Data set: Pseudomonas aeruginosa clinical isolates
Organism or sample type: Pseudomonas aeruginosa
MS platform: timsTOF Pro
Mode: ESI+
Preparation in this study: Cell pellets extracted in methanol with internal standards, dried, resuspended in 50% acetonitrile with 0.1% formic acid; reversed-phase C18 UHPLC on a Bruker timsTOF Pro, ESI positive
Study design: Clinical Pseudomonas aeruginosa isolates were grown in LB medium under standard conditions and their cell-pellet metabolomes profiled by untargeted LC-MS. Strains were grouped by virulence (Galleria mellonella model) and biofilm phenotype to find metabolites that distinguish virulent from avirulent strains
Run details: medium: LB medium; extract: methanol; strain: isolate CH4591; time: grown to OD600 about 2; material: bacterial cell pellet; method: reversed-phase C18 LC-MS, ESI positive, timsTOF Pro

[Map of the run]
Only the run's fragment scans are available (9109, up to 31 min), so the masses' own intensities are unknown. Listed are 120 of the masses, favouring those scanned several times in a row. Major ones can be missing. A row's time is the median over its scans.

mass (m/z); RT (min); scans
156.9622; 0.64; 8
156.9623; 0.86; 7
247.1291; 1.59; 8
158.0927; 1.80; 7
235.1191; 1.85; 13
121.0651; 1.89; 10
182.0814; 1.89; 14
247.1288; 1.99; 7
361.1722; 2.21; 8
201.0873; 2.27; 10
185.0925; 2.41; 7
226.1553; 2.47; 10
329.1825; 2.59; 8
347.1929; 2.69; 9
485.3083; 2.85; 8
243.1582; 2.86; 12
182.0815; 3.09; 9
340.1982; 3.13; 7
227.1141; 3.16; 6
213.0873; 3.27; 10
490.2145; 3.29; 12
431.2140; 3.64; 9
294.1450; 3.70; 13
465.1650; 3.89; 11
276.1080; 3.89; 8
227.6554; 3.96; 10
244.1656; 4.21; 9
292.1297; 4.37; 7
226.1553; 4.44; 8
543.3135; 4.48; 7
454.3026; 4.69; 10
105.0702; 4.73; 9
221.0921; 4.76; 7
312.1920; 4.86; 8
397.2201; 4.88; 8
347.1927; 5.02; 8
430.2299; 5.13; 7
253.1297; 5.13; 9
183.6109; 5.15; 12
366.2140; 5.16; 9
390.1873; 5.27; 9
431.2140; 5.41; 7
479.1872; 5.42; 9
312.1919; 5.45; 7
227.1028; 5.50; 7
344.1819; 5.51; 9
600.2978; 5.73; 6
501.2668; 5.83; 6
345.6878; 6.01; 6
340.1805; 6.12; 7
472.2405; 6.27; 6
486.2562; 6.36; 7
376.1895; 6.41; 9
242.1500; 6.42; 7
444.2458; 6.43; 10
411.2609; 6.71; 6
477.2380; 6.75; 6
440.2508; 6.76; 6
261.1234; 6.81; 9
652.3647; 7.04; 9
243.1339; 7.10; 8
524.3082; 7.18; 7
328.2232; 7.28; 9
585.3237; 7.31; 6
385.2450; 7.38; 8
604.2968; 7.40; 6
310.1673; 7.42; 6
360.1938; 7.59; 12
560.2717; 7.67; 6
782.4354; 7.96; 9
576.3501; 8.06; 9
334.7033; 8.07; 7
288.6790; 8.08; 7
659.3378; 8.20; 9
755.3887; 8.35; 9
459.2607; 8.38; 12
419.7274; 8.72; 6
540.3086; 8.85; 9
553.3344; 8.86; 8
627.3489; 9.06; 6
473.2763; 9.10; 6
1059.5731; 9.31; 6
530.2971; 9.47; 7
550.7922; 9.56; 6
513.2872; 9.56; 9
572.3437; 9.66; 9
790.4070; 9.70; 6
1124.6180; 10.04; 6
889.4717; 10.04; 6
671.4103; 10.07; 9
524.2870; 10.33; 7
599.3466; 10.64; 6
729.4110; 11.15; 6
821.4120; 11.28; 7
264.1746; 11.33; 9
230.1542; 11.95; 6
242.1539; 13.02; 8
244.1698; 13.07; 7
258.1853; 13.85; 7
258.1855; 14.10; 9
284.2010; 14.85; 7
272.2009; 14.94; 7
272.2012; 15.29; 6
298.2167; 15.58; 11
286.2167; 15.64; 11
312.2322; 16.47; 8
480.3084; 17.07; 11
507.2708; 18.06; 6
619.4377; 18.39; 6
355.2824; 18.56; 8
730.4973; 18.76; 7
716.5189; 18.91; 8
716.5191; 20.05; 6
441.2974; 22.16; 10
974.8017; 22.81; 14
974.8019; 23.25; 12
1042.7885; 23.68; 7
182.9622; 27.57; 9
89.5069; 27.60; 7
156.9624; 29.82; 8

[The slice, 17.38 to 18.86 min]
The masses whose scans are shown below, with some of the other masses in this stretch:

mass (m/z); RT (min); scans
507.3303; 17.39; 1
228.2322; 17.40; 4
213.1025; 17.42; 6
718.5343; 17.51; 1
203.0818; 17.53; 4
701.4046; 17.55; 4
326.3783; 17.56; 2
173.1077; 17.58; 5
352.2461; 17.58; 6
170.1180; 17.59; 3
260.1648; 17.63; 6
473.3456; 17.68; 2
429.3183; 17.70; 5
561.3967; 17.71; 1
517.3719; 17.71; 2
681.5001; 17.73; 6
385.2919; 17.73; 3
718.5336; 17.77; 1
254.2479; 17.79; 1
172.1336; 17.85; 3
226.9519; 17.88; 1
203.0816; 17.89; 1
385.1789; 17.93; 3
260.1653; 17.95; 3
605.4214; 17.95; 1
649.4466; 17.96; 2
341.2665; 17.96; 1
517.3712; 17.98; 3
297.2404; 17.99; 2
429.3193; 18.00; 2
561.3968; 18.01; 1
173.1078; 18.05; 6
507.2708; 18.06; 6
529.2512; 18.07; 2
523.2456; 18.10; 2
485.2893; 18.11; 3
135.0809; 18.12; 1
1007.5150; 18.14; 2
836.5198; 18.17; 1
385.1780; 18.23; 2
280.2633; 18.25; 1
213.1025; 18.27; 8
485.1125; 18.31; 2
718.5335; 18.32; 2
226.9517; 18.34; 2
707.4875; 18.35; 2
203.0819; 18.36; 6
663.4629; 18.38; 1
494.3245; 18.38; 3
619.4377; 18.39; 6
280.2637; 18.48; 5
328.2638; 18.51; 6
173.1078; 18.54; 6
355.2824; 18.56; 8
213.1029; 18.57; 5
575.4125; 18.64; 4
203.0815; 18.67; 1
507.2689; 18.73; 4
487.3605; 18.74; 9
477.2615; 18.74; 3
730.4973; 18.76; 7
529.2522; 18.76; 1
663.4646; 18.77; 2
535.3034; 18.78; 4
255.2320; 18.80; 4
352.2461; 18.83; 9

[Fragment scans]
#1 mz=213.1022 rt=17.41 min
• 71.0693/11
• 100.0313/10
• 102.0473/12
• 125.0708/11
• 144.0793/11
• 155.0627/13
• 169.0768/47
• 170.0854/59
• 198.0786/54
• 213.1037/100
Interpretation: Peaks explained: 169.0768 C11H9N2+, 125.0708 C6H9N2O+. Likely Harmine, COc1ccc2c(c1)[nH]c1c(C)nccc12 (C13H12N2O, [M+H]+). Likely class: Harmala alkaloids.
Candidates for C13H12N2O [M+H]+, with the chance of each:
  Harmine, COc1ccc2c(c1)[nH]c1c(C)nccc12 (0.84)
  something else (0.16)

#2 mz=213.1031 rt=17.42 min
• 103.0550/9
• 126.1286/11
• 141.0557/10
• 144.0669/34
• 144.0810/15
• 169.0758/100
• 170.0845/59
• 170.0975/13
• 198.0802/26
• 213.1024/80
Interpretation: Precursor loses HNCO to 170.0975. Fragments: 170.0975 C12H12N+, 169.0758 C11H9N2+, 144.0810 C10H10N+, 103.0550 C8H7+. Likely Harmine, COc1ccc2c(c1)[nH]c1c(C)nccc12 (C13H12N2O, [M+H]+). Likely class: Harmala alkaloids.
Candidates for C13H12N2O [M+H]+, with the chance of each:
  Harmine, COc1ccc2c(c1)[nH]c1c(C)nccc12 (0.85)
  something else (0.15)

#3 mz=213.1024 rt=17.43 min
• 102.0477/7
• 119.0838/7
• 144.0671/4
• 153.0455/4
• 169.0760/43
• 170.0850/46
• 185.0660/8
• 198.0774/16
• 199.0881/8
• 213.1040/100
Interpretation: Tentatively Harmine, COc1ccc2c(c1)[nH]c1c(C)nccc12 (C13H12N2O, [M+H]+). A better scan would help confirm this.
Candidates for C13H12N2O [M+H]+, with the chance of each:
  Harmine, COc1ccc2c(c1)[nH]c1c(C)nccc12 (0.63)
  4-Methoxy-1-methyl-9h-pyrido[3,4-b]indole, COc1cnc(C)c2[nH]c3ccccc3c12 (0.11)
  6-Methoxyharman, COc1ccc2[nH]c3c(C)nccc3c2c1 (0.07)
  something else (0.19)

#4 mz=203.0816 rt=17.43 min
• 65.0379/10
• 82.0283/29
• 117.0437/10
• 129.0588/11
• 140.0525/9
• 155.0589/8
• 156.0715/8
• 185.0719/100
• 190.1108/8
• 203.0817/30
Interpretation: Precursor loses H2O to 185.0719. Likely Vasicinone, O=c1c2ccccc2nc2n1CCC2O (C11H10N2O2, [M+H]+). A better scan would help confirm this.
Candidates for C11H10N2O2 [M+H]+, with the chance of each:
  Vasicinone, O=c1c2ccccc2nc2n1CCC2O (0.78)
  something else (0.22)

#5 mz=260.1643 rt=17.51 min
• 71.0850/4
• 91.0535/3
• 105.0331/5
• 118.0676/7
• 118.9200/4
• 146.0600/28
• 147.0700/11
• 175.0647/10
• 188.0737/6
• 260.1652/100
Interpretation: Tentatively 2-heptyl-3-hydroxy-4(1H)-Quinolone, CCCCCCCc1nc2ccccc2c(O)c1O (C16H21NO2, [M+H]+). Likely class: Quinolines and derivatives. A better scan would help confirm this.
Candidates for C16H21NO2 [M+H]+, with the chance of each:
  2-heptyl-3-hydroxy-4(1H)-Quinolone, CCCCCCCc1nc2ccccc2c(O)c1O (0.66)
  something else (0.34)

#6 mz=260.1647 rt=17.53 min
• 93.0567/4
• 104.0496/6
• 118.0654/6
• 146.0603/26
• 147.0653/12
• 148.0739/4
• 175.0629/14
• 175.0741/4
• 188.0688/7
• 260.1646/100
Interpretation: Tentatively 2-heptyl-3-hydroxy-4(1H)-Quinolone, CCCCCCCc1nc2ccccc2c(O)c1O (C16H21NO2, [M+H]+). Likely class: Quinolines and derivatives. A better scan would help confirm this.
Candidates for C16H21NO2 [M+H]+, with the chance of each:
  2-heptyl-3-hydroxy-4(1H)-Quinolone, CCCCCCCc1nc2ccccc2c(O)c1O (0.66)
  something else (0.34)

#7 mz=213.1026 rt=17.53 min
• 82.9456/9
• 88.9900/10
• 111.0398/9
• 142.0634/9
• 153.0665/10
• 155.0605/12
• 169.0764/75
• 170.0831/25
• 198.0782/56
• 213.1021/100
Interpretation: Likely formula C13H12N2O ([M+H]+, ion C13H13N2O+). A better scan would help confirm this.
Candidates for C13H12N2O [M+H]+, with the chance of each:
  Harmine, COc1ccc2c(c1)[nH]c1c(C)nccc12 (0.26)
  6-Methoxyharman, COc1ccc2[nH]c3c(C)nccc3c2c1 (0.11)
  1-ethyl-9H-pyrido[3,4-b]indol-8-ol, CCc1nccc2c1[nH]c1c(O)cccc12 (0.03)
  something else (0.60)

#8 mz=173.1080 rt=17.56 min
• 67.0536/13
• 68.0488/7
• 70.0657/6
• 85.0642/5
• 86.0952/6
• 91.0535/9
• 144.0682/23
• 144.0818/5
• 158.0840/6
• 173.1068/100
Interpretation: Composition C11H13N2+; not identified further. A better scan would help confirm this.

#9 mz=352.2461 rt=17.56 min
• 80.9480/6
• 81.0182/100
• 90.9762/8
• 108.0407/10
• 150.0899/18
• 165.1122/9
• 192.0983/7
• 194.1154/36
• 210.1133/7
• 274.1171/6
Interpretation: Likely formula C18H35NO4 ([M+Na]+, ion C18H35NNaO4+).
Candidates for C18H35NO4 [M+Na]+, with the chance of each:
  CCCCCCCCC1OOC(CCCCCCCC(N)=O)O1 (in silico) (0.19)
  something else (0.81)

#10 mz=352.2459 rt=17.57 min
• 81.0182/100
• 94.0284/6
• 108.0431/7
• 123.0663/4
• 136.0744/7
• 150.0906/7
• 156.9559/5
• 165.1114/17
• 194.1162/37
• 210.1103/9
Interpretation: Fragments: 210.1103 C9H17NNaO3+, 194.1162 C9H17NNaO2+, 150.0906 C9H12NO+. Likely formula C18H35NO4 ([M+Na]+, ion C18H35NNaO4+).
Candidates for C18H35NO4 [M+Na]+, with the chance of each:
  CCCCCCCCC1OOC(CCCCCCCC(N)=O)O1 (in silico) (0.19)
  something else (0.81)

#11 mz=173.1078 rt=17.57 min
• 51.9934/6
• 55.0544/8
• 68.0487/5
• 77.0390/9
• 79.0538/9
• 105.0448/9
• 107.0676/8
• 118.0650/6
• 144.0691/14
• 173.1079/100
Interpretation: Precursor loses C5H8 to 105.0448. Tentative composition C11H13N2+.

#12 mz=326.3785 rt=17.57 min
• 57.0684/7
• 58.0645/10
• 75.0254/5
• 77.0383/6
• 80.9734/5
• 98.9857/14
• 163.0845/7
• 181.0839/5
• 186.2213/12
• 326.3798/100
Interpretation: Fragments: 186.2213 C12H28N+, 58.0645 C3H8N+. Tentative composition C22H48N+.

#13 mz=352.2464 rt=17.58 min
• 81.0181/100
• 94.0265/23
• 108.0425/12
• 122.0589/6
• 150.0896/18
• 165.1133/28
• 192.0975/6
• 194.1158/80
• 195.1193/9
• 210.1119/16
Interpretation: Peaks explained: 194.1158 C9H17NNaO2+, 165.1133 C7H17O4+, 150.0896 C7H13NNaO+, 108.0425 C4H7NNaO+, 94.0265 C3H5NNaO+. Likely formula C18H35NO4 ([M+Na]+, ion C18H35NNaO4+).
Candidates for C18H35NO4 [M+Na]+, with the chance of each:
  CCCCCCCCC1OOC(CCCCCCCC(N)=O)O1 (in silico) (0.19)
  something else (0.81)

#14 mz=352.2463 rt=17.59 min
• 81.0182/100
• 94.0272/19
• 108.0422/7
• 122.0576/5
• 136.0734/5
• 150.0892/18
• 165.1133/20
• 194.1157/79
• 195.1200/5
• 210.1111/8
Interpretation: Assigned product ions: 194.1157 C9H17NNaO2+, 165.1133 C7H17O4+. Likely formula C18H35NO4 ([M+Na]+, ion C18H35NNaO4+).
Candidates for C18H35NO4 [M+Na]+, with the chance of each:
  CCCCCCCCC1OOC(CCCCCCCC(N)=O)O1 (in silico) (0.19)
  something else (0.81)

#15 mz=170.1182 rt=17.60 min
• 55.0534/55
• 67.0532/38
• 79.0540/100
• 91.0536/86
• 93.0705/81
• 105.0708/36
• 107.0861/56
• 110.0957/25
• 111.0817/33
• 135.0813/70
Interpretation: Precursor loses H2O + NH3 to 135.0813, C3H9NO2 to 79.0540. Fragment formulas: 135.0813 C9H11O+, 107.0861 C8H11+, 93.0705 C7H9+, 91.0536 C7H7+, 79.0540 C6H7+, 55.0534 C4H7+. Likely formula C9H15NO2 ([M+H]+, ion C9H16NO2+).

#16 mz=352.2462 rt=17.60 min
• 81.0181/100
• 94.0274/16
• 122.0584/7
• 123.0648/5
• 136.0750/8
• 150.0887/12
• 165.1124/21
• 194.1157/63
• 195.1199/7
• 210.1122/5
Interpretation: Assigned ions: 194.1157 C9H17NNaO2+, 165.1124 C7H17O4+, 150.0887 C7H13NNaO+, 136.0750 C8H10NO+, 122.0584 C5H9NNaO+, 94.0274 C3H5NNaO+. Likely formula C18H35NO4 ([M+Na]+, ion C18H35NNaO4+).
Candidates for C18H35NO4 [M+Na]+, with the chance of each:
  CCCCCCCCC1OOC(CCCCCCCC(N)=O)O1 (in silico) (0.19)
  something else (0.81)

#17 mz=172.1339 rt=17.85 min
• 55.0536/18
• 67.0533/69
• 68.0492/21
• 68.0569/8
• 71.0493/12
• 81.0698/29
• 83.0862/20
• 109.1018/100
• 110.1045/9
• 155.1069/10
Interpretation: Assigned product ions: 109.1018 C8H13+, 83.0862 C6H11+, 81.0698 C6H9+. Composition C9H18NO2+; not identified further.

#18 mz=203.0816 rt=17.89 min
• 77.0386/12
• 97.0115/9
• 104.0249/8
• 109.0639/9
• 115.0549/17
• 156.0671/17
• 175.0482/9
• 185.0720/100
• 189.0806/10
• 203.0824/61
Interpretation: Assigned ions: 185.0720 C11H9N2O+, 115.0549 C9H7+, 77.0386 C6H5+. Likely formula C11H10N2O2 ([M+H]+, ion C11H11N2O2+).
Candidates for C11H10N2O2 [M+H]+, with the chance of each:
  Vasicinone, O=c1c2ccccc2nc2n1CCC2O (0.29)
  something else (0.71)

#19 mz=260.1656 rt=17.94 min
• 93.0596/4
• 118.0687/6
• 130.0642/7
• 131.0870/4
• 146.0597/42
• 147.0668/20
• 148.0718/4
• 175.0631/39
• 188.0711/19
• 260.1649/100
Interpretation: Fragment formulas: 188.0711 C11H10NO2+, 146.0597 C9H8NO+. Neutral formula C16H21NO2 ([M+H]+); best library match 2-heptyl-3-hydroxy-4(1H)-Quinolone, SMILES CCCCCCCc1[nH]c2ccccc2c(=O)c1O. A positional isomer or stereoisomer could give the same spectrum.

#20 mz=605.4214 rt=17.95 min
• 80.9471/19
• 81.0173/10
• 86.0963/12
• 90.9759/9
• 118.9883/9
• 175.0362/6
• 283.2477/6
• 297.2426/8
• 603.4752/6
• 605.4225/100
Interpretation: Low-mass fragments fit 86.0963 C5H12N+. Often a marker: 86.0963 (leucine or isoleucine immonium); isomers are possible. No confident formula. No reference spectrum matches.

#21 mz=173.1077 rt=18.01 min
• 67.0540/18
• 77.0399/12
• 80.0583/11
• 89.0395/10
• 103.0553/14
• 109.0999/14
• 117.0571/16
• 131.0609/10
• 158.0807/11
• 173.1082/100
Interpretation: Fragment formulas: 131.0609 C8H7N2+, 103.0553 C8H7+, 89.0395 C7H5+, 67.0540 C5H7+. Composition C11H13N2+; not identified further.

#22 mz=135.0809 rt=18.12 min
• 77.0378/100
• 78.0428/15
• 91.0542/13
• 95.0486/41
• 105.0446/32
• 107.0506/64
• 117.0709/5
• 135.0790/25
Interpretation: Composition C9H11O+; not identified further. May be an in-source fragment.

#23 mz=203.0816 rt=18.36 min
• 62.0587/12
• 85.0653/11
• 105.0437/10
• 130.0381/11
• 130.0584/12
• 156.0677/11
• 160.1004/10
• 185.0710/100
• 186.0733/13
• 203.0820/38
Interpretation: Likely formula C11H10N2O2 ([M+H]+, ion C11H11N2O2+).
Candidates for C11H10N2O2 [M+H]+, with the chance of each:
  Vasicinone, O=c1c2ccccc2nc2n1CCC2O (0.39)
  something else (0.61)

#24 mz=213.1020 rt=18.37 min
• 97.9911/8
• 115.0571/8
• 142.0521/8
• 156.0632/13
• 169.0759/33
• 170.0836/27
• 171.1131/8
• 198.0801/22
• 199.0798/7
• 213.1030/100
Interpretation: Likely formula C13H12N2O ([M+H]+, ion C13H13N2O+).
Candidates for C13H12N2O [M+H]+, with the chance of each:
  Harmine, COc1ccc2c(c1)[nH]c1c(C)nccc12 (0.29)
  6-Methoxyharman, COc1ccc2[nH]c3c(C)nccc3c2c1 (0.10)
  something else (0.61)

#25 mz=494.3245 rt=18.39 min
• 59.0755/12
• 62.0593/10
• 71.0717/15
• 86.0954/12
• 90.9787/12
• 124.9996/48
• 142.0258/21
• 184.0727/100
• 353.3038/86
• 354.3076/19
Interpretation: Peaks explained: 184.0727 C5H15NO4P+, 124.9996 C2H6O4P+. Composition C24H49NO7P+; not identified further. Likely class: Glycerophospholipids.

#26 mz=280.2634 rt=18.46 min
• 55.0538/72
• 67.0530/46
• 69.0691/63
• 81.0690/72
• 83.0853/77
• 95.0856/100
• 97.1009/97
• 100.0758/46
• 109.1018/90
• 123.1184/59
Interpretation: Assigned ions: 109.1018 C8H13+, 97.1009 C7H13+, 95.0856 C7H11+. Composition C18H34NO+; not identified further.

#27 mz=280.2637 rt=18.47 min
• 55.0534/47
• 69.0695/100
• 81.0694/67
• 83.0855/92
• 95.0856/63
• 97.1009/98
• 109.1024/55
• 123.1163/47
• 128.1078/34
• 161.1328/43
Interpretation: Composition C18H34NO+; not identified further.

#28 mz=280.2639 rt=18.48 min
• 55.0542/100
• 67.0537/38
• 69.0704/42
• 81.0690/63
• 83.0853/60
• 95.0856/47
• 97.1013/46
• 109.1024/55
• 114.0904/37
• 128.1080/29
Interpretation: Peaks explained: 97.1013 C7H13+, 95.0856 C7H11+, 83.0853 C6H11+, 55.0542 C4H7+. Composition C18H34NO+; not identified further.

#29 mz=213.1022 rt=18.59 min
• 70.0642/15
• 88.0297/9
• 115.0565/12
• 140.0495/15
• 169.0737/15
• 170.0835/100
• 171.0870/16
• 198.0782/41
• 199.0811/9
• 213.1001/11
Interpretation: Likely formula C13H12N2O ([M+H]+, ion C13H13N2O+).
Candidates for C13H12N2O [M+H]+, with the chance of each:
  Harmine, COc1ccc2c(c1)[nH]c1c(C)nccc12 (0.26)
  7-methoxy-1-methyl-2H-pyrido[3,4-b]indole, COc1ccc2c3cc[nH]c(C)c-3nc2c1 (0.09)
  6-Methoxyharman, COc1ccc2[nH]c3c(C)nccc3c2c1 (0.08)
  COc1ccc2nc3c(C)[nH]ccc-3c2c1 (in silico) (0.03)
  something else (0.54)

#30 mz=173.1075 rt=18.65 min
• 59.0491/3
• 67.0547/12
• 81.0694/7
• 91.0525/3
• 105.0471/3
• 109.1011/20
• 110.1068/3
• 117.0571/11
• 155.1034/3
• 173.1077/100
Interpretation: Fragment formulas: 81.0694 C6H9+, 67.0547 C5H7+. Tentative composition C11H13N2+.

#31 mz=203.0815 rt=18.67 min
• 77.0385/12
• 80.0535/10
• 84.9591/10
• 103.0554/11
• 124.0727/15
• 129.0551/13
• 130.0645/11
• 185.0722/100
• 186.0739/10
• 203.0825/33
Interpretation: Precursor loses H2O to 185.0722. Likely Vasicinone, O=c1c2ccccc2nc2n1CCC2O (C11H10N2O2, [M+H]+). Likely class: Diazanaphthalenes. A better scan would help confirm this.
Candidates for C11H10N2O2 [M+H]+, with the chance of each:
  Vasicinone, O=c1c2ccccc2nc2n1CCC2O (0.81)
  something else (0.19)

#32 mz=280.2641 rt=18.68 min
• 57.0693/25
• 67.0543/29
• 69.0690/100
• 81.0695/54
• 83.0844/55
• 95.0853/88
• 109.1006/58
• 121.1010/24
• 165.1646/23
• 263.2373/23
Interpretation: Precursor loses NH3 to 263.2373. Assigned product ions: 109.1006 C8H13+, 95.0853 C7H11+, 81.0695 C6H9+, 69.0690 C5H9+, 67.0543 C5H7+, 57.0693 C4H9+. A weak lead: FA 18:2 amide, C18H33NO, [M+H]+.

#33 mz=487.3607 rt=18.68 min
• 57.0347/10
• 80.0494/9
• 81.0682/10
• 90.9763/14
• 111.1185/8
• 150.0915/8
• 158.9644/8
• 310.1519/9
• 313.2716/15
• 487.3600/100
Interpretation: Low-mass fragments fit 150.0915 C9H12NO+, 80.0494 C5H6N+. No confident formula. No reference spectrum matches.

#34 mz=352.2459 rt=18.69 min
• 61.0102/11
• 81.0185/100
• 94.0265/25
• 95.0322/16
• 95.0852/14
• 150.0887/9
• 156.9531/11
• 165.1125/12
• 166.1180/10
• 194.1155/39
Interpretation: Assigned ions: 194.1155 C9H17NNaO2+, 95.0852 C7H11+, 94.0265 C3H5NNaO+. Likely formula C18H35NO4 ([M+Na]+, ion C18H35NNaO4+).
Candidates for C18H35NO4 [M+Na]+, with the chance of each:
  CCCCCCCCC1OOC(CCCCCCCC(N)=O)O1 (in silico) (0.19)
  something else (0.81)

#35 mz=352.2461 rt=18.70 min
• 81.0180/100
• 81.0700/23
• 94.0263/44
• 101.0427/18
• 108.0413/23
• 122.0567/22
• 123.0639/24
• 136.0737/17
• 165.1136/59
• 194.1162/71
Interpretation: Likely formula C18H35NO4 ([M+Na]+, ion C18H35NNaO4+). A better scan would help confirm this.
Candidates for C18H35NO4 [M+Na]+, with the chance of each:
  CCCCCCCCC1OOC(CCCCCCCC(N)=O)O1 (in silico) (0.14)
  something else (0.86)

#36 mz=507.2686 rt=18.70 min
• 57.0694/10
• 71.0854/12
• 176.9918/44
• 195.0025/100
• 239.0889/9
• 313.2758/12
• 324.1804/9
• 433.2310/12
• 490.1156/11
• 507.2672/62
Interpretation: Assigned ions: 195.0025 C3H9NaO6P+, 176.9918 C3H7NaO5P+, 71.0854 C5H11+, 57.0694 C4H9+. Likely the lipid LPG 16:0 (C22H45O9P, [M+Na]+).

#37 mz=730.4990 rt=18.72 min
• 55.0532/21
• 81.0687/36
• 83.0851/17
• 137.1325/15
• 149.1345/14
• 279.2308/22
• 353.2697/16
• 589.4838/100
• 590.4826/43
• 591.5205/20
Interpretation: Assigned product ions: 279.2308 C16H32NaO2+, 83.0851 C6H11+. A weak lead: PE 32:0;O, C37H74NO9P, [M+Na]+.

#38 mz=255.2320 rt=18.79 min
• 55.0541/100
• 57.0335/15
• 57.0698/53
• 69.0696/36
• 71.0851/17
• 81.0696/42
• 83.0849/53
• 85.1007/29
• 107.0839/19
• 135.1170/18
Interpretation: Composition C16H31O2+; not identified further. Likely class: Fatty Acyls.

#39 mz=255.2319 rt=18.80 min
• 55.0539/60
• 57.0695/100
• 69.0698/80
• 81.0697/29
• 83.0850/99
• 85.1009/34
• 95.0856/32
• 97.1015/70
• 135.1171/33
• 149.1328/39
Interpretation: Assigned ions: 83.0850 C6H11+, 69.0698 C5H9+, 57.0695 C4H9+. Composition C16H31O2+; not identified further. Likely class: Fatty Acyls.

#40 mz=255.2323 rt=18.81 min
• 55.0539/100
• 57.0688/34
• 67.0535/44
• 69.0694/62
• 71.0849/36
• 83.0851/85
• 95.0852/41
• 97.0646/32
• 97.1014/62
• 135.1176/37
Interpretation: Assigned ions: 97.1014 C7H13+, 83.0851 C6H11+, 69.0694 C5H9+, 55.0539 C4H7+. Composition C16H31O2+; not identified further. Likely class: Fatty Acyls.

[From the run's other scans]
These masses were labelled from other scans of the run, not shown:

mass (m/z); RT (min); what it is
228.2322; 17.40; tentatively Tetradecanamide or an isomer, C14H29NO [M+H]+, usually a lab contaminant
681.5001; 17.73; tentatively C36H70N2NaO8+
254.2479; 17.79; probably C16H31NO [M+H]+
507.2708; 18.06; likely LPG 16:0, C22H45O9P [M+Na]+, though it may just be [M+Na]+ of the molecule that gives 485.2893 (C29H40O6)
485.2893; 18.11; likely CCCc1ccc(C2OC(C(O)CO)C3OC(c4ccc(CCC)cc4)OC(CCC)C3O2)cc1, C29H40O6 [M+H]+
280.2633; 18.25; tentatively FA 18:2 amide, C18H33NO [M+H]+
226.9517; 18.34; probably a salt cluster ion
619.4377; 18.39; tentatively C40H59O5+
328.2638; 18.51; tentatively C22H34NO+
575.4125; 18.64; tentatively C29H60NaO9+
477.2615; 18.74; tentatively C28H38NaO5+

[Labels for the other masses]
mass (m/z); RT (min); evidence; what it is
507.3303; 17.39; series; probably an ethoxylated polymer, one of a series 44.026 Da apart in neutral mass
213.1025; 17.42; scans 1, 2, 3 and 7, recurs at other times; likely Harmine, C13H12N2O [M+H]+ (perhaps background, or a peak's tail)
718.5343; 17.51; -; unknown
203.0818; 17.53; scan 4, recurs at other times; likely Vasicinone, C11H10N2O2 [M+H]+ (perhaps background, or a peak's tail)
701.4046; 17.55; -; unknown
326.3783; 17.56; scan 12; tentatively C22H48N+
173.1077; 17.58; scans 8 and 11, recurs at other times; probably C11H13N2+ (perhaps background, or a peak's tail)
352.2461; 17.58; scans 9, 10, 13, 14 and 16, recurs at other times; probably C18H35NO4 [M+Na]+ (perhaps background, or a peak's tail)
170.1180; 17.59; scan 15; probably C9H15NO2 [M+H]+
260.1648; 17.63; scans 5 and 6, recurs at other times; tentatively 2-heptyl-3-hydroxy-4(1H)-Quinolone, C16H21NO2 [M+H]+ (perhaps background, or a peak's tail)
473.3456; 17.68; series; probably an ethoxylated polymer, one of a series 44.026 Da apart in neutral mass
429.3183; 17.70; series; probably an ethoxylated polymer, one of a series 44.026 Da apart in neutral mass
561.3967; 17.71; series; probably an ethoxylated polymer, one of a series 44.026 Da apart in neutral mass
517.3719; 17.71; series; probably an ethoxylated polymer, one of a series 44.026 Da apart in neutral mass
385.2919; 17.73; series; probably an ethoxylated polymer, one of a series 44.026 Da apart in neutral mass
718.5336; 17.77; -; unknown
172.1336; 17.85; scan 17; C9H18NO2+
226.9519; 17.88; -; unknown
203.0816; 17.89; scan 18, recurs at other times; probably C11H10N2O2 [M+H]+ (perhaps background, or a peak's tail)
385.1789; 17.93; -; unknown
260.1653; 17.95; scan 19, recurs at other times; putatively 2-heptyl-3-hydroxy-4(1H)-Quinolone, C16H21NO2 [M+H]+ (perhaps background, or a peak's tail)
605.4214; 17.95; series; probably an ethoxylated polymer, one of a series 44.026 Da apart in neutral mass
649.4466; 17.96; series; probably an ethoxylated polymer, one of a series 44.026 Da apart in neutral mass
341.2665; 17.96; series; probably an ethoxylated polymer, one of a series 44.026 Da apart in neutral mass
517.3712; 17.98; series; probably an ethoxylated polymer, one of a series 44.026 Da apart in neutral mass
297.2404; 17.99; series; probably an ethoxylated polymer, one of a series 44.026 Da apart in neutral mass
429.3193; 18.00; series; probably an ethoxylated polymer, one of a series 44.026 Da apart in neutral mass
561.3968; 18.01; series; probably an ethoxylated polymer, one of a series 44.026 Da apart in neutral mass
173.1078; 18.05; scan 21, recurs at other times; C11H13N2+ (perhaps background, or a peak's tail)
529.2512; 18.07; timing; probably [M+2Na-H]+ of the molecule that gives 485.2893 (C29H40O6)
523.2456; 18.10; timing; probably [M+K]+ of the molecule that gives 485.2893 (C29H40O6)
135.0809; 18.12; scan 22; probably C9H11O+
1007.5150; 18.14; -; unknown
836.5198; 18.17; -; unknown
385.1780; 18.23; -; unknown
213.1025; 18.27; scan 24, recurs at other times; probably C13H12N2O [M+H]+ (perhaps background, or a peak's tail)
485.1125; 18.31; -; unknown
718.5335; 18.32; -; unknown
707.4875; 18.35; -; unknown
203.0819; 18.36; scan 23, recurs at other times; probably C11H10N2O2 [M+H]+ (perhaps background, or a peak's tail)
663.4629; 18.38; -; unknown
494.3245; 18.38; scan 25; C24H49NO7P+
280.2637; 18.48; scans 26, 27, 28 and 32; tentatively FA 18:2 amide, C18H33NO [M+H]+
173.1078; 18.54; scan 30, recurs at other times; tentatively C11H13N2+ (perhaps background, or a peak's tail)
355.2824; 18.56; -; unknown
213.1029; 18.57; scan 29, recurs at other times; probably C13H12N2O [M+H]+ (perhaps background, or a peak's tail)
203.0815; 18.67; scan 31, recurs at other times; likely Vasicinone, C11H10N2O2 [M+H]+ (perhaps background, or a peak's tail)
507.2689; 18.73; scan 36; likely LPG 16:0, C22H45O9P [M+Na]+
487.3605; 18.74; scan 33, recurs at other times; unknown (perhaps background, or a peak's tail)
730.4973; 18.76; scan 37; tentatively PE 32:0;O, C37H74NO9P [M+Na]+
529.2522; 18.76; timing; probably [M+2Na-H]+ of the molecule that gives 507.2689 (likely LPG 16:0)
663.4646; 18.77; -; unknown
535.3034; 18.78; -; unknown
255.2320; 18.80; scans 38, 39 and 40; C16H31O2+
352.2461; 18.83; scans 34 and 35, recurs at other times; probably C18H35NO4 [M+Na]+ (perhaps background, or a peak's tail)

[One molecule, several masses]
- At 18.11 min, 3 masses probably come from one molecule, likely CCCc1ccc(C2OC(C(O)CO)C3OC(c4ccc(CCC)cc4)OC(CCC)C3O2)cc1 (C29H40O6): 485.2893 [M+H]+, 523.2456 [M+K]+ and 529.2512 [M+2Na-H]+.
- At 18.73 min, 2 masses probably come from one molecule, likely LPG 16:0 (C22H45O9P): 507.2689 [M+Na]+ and 529.2522 [M+2Na-H]+.